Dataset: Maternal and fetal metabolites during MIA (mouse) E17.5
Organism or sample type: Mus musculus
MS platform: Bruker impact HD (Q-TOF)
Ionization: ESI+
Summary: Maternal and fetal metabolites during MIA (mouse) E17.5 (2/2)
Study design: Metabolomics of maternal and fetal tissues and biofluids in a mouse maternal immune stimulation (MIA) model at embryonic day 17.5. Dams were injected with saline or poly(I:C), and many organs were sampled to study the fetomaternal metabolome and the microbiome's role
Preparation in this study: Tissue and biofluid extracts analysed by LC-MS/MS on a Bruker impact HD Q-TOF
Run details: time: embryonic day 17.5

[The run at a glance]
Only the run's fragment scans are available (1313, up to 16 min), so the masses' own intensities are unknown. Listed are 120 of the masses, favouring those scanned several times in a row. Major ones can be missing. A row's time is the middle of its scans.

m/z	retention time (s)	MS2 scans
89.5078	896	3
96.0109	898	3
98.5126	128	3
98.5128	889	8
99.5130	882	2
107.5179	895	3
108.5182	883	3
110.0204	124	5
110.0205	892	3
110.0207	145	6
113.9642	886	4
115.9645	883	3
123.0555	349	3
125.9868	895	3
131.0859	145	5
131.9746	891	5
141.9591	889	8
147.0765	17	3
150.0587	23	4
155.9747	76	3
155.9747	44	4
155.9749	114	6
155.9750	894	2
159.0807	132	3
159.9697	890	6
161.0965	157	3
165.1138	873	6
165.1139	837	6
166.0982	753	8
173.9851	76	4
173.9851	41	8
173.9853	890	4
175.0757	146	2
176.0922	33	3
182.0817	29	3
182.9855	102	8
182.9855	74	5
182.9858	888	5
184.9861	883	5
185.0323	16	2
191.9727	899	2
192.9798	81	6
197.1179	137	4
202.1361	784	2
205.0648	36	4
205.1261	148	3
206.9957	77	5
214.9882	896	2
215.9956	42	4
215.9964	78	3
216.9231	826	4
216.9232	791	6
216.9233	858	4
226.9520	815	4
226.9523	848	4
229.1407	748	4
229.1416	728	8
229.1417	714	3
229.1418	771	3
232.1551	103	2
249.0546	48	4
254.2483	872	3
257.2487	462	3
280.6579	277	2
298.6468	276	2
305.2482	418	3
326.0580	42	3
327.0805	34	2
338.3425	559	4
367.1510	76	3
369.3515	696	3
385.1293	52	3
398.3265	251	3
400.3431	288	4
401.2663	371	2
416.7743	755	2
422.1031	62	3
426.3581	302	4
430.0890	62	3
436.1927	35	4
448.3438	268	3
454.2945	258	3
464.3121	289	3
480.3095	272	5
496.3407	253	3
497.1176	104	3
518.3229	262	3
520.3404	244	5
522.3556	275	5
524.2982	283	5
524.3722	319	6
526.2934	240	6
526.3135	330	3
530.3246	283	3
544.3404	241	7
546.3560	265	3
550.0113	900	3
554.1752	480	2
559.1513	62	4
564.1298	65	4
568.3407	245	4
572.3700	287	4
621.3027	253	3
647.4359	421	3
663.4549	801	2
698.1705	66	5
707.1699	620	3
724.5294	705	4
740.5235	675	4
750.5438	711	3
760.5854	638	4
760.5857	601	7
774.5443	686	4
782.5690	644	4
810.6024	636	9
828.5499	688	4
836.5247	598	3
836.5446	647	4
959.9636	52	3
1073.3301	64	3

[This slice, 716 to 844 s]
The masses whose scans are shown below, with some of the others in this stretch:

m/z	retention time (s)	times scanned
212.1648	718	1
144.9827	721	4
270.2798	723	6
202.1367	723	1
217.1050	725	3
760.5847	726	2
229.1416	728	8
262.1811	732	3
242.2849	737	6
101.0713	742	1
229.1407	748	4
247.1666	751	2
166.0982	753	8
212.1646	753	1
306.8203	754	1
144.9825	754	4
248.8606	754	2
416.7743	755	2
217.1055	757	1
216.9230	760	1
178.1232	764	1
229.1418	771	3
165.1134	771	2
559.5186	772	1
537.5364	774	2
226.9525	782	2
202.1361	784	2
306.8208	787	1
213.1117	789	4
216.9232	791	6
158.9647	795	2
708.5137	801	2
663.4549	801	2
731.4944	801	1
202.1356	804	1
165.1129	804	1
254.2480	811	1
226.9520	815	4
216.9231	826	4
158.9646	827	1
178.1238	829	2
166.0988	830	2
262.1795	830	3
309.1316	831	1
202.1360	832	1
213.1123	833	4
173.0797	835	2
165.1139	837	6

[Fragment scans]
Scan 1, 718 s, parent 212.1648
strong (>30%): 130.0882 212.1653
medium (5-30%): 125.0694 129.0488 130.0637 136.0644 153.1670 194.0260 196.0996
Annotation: Best ion formula, uncertain: C12H22NO2+.

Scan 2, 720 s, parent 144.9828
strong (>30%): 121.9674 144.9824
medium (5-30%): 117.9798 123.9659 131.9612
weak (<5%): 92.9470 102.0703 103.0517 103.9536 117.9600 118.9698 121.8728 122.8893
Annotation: Reads as inorganic or metal-containing ion. Confidence 0.80.

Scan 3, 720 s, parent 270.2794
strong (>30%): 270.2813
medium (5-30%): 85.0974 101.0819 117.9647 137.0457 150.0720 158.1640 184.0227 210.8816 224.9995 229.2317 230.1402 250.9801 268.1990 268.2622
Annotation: Best ion formula, uncertain: C17H36NO+. A better scan would help confirm this.

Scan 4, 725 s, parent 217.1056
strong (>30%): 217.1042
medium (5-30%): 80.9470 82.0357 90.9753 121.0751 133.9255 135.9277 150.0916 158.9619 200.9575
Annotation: Reads as inorganic or metal-containing ion. A better scan would help confirm this. Confidence 0.78.

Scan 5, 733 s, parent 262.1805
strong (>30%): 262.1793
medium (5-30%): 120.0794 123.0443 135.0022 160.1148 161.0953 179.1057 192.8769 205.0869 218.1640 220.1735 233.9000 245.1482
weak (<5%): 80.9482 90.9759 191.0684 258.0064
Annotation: Best ion formula, uncertain: C16H24NO2+. A better scan would help confirm this.

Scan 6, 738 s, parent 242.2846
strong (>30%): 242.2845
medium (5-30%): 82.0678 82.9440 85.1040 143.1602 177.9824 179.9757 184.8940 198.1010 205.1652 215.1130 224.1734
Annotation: Best ion formula, uncertain: C16H36N+.

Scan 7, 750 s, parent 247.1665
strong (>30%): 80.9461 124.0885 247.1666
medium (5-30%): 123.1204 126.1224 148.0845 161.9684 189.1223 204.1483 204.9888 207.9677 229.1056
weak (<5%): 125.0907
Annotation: Best ion formula, uncertain: C12H19N6+. A better scan would help confirm this. Some main peaks are unassigned, so the spectrum may be mixed.

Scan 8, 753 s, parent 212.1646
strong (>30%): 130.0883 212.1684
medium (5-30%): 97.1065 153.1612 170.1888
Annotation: Best ion formula, uncertain: C12H22NO2+. A better scan would help confirm this. Some main peaks are unassigned, so the spectrum may be mixed.

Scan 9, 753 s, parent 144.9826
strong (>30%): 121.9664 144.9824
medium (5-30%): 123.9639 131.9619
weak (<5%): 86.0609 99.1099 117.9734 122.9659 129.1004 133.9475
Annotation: Reads as inorganic or metal-containing ion. Confidence 0.80.

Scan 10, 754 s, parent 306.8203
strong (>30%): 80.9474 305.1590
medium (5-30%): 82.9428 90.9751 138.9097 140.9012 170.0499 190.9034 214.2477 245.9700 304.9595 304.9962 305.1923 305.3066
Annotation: Reads as inorganic or metal-containing ion. Confidence 0.80.

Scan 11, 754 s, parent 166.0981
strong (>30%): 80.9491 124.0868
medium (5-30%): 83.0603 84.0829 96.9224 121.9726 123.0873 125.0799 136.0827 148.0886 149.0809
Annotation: Best ion formula, uncertain: C8H12N3O+. A better scan would help confirm this.

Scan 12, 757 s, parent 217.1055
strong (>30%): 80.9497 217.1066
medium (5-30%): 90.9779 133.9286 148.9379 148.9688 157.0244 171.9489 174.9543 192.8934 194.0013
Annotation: Reads as inorganic or metal-containing ion. A better scan would help confirm this. Confidence 0.78.

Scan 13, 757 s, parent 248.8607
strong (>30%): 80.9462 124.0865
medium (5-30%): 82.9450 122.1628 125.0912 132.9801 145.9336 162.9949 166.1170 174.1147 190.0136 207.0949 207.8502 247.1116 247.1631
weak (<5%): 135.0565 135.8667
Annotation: Reads as inorganic or metal-containing ion. A better scan would help confirm this. Confidence 0.77.

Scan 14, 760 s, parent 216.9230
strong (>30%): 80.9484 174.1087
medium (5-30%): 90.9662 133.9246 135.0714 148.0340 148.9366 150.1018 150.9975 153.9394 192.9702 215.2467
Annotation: Probably not a sample metabolite as such: salt cluster ion, C2H2O4ClNa4+. A better scan would help confirm this. Confidence 0.95.

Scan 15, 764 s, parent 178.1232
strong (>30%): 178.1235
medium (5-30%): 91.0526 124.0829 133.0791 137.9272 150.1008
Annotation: Best ion formula, uncertain: C11H16NO+.

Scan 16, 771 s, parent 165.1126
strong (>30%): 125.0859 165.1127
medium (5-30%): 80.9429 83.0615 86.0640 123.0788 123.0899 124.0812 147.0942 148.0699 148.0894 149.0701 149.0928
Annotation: Best ion formula, uncertain: C8H13N4+. A better scan would help confirm this.

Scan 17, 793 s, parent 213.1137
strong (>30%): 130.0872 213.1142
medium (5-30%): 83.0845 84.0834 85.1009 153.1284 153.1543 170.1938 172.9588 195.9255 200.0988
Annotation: Fragments with one fitting formula: 153.1284 C10H17O+, 85.1009 C6H13+, 83.0845 C6H11+. No confident formula. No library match.

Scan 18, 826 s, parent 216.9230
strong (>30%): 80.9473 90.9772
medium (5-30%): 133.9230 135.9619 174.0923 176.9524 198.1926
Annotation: Probably not a sample metabolite as such: salt cluster ion, C2H2O4ClNa4+. Confidence 0.97.

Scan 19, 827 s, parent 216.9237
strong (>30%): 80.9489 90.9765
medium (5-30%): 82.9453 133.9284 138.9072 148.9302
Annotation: Probably not a sample metabolite as such: salt cluster ion, C2O2ClF3Na3+. Confidence 0.97.

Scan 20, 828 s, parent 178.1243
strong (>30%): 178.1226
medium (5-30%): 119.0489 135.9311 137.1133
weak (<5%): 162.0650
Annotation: Best ion formula, uncertain: C11H16NO+. A better scan would help confirm this.

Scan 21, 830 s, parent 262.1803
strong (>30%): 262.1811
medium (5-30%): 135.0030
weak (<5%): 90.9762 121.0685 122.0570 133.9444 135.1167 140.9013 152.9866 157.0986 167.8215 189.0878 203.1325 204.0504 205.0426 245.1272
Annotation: Best ion formula, uncertain: C16H24NO2+.

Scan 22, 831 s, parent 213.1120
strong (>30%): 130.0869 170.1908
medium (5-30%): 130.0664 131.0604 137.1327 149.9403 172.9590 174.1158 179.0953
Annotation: Fragments with one fitting formula: 137.1327 C10H17+, 130.0664 C9H8N+. Commonly read as 130.0664 (indole methylene), though other structures fit. No confident formula. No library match.

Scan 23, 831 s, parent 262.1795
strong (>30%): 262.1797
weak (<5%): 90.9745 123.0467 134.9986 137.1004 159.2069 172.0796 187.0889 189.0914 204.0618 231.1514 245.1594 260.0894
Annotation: Best ion formula, uncertain: C16H24NO2+.

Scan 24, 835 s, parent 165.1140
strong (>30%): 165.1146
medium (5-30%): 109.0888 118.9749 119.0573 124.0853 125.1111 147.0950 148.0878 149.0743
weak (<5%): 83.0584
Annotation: Best ion formula, uncertain: C8H13N4+.

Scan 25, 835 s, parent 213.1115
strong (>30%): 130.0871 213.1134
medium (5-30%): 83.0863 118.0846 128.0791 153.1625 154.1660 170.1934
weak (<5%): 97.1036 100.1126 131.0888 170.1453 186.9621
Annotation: Fragments with one fitting formula: 83.0863 C6H11+. No confident formula. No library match.

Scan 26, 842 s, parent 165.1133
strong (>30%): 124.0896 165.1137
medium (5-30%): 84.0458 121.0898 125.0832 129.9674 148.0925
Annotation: Best ion formula, uncertain: C8H13N4+. A better scan would help confirm this.

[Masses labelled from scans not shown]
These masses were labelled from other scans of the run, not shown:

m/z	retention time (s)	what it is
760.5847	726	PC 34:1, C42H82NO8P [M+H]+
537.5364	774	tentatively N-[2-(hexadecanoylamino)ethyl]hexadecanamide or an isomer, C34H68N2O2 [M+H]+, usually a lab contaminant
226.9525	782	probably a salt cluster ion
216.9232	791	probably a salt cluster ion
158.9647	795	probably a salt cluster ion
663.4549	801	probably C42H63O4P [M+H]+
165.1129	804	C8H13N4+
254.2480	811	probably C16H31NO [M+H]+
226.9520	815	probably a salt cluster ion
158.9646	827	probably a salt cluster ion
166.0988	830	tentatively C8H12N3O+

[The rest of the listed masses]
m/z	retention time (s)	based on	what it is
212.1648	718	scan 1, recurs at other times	tentatively C12H22NO2+ (perhaps background, or a peak's tail)
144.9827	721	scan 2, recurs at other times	probably an inorganic or metal-containing ion (perhaps background, or a peak's tail)
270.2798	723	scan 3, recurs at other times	tentatively C17H36NO+ (perhaps background, or a peak's tail)
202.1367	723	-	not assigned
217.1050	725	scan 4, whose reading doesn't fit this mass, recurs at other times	not assigned (perhaps background, or a peak's tail)
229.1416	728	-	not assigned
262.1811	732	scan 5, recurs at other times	tentatively C16H24NO2+ (perhaps background, or a peak's tail)
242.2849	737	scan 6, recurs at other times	tentatively C16H36N+ (perhaps background, or a peak's tail)
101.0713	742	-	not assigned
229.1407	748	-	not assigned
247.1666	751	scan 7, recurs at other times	tentatively C12H19N6+ (the spectrum may be mixed) (perhaps background, or a peak's tail)
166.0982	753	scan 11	tentatively C8H12N3O+
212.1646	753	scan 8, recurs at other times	tentatively C12H22NO2+ (the spectrum may be mixed) (perhaps background, or a peak's tail)
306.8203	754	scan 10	probably an inorganic or metal-containing ion
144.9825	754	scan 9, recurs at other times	probably an inorganic or metal-containing ion (perhaps background, or a peak's tail)
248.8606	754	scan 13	probably an inorganic or metal-containing ion
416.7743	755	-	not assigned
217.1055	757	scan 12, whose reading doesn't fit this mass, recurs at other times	not assigned (perhaps background, or a peak's tail)
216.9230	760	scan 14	probably a salt cluster ion
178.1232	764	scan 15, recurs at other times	tentatively C11H16NO+ (perhaps background, or a peak's tail)
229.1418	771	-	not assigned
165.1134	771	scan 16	tentatively C8H13N4+
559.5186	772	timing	probably [M+Na]+ of the molecule that gives 537.5364 (tentatively N-[2-(hexadecanoylamino)ethyl]hexadecanamide or an isomer), usually a lab contaminant
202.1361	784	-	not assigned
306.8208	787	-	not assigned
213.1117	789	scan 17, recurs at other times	not assigned (perhaps background, or a peak's tail)
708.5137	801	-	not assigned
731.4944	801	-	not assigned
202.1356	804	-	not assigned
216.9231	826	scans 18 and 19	probably a salt cluster ion
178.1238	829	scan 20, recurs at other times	tentatively C11H16NO+ (perhaps background, or a peak's tail)
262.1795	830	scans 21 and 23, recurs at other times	tentatively C16H24NO2+ (perhaps background, or a peak's tail)
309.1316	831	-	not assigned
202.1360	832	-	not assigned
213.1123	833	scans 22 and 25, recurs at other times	not assigned (perhaps background, or a peak's tail)
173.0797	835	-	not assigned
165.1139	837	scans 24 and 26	tentatively C8H13N4+

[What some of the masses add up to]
- At 774 s, 2 masses probably come from one molecule, tentatively N-[2-(hexadecanoylamino)ethyl]hexadecanamide or an isomer (C34H68N2O2), usually a lab contaminant: 537.5364 [M+H]+ and 559.5186 [M+Na]+.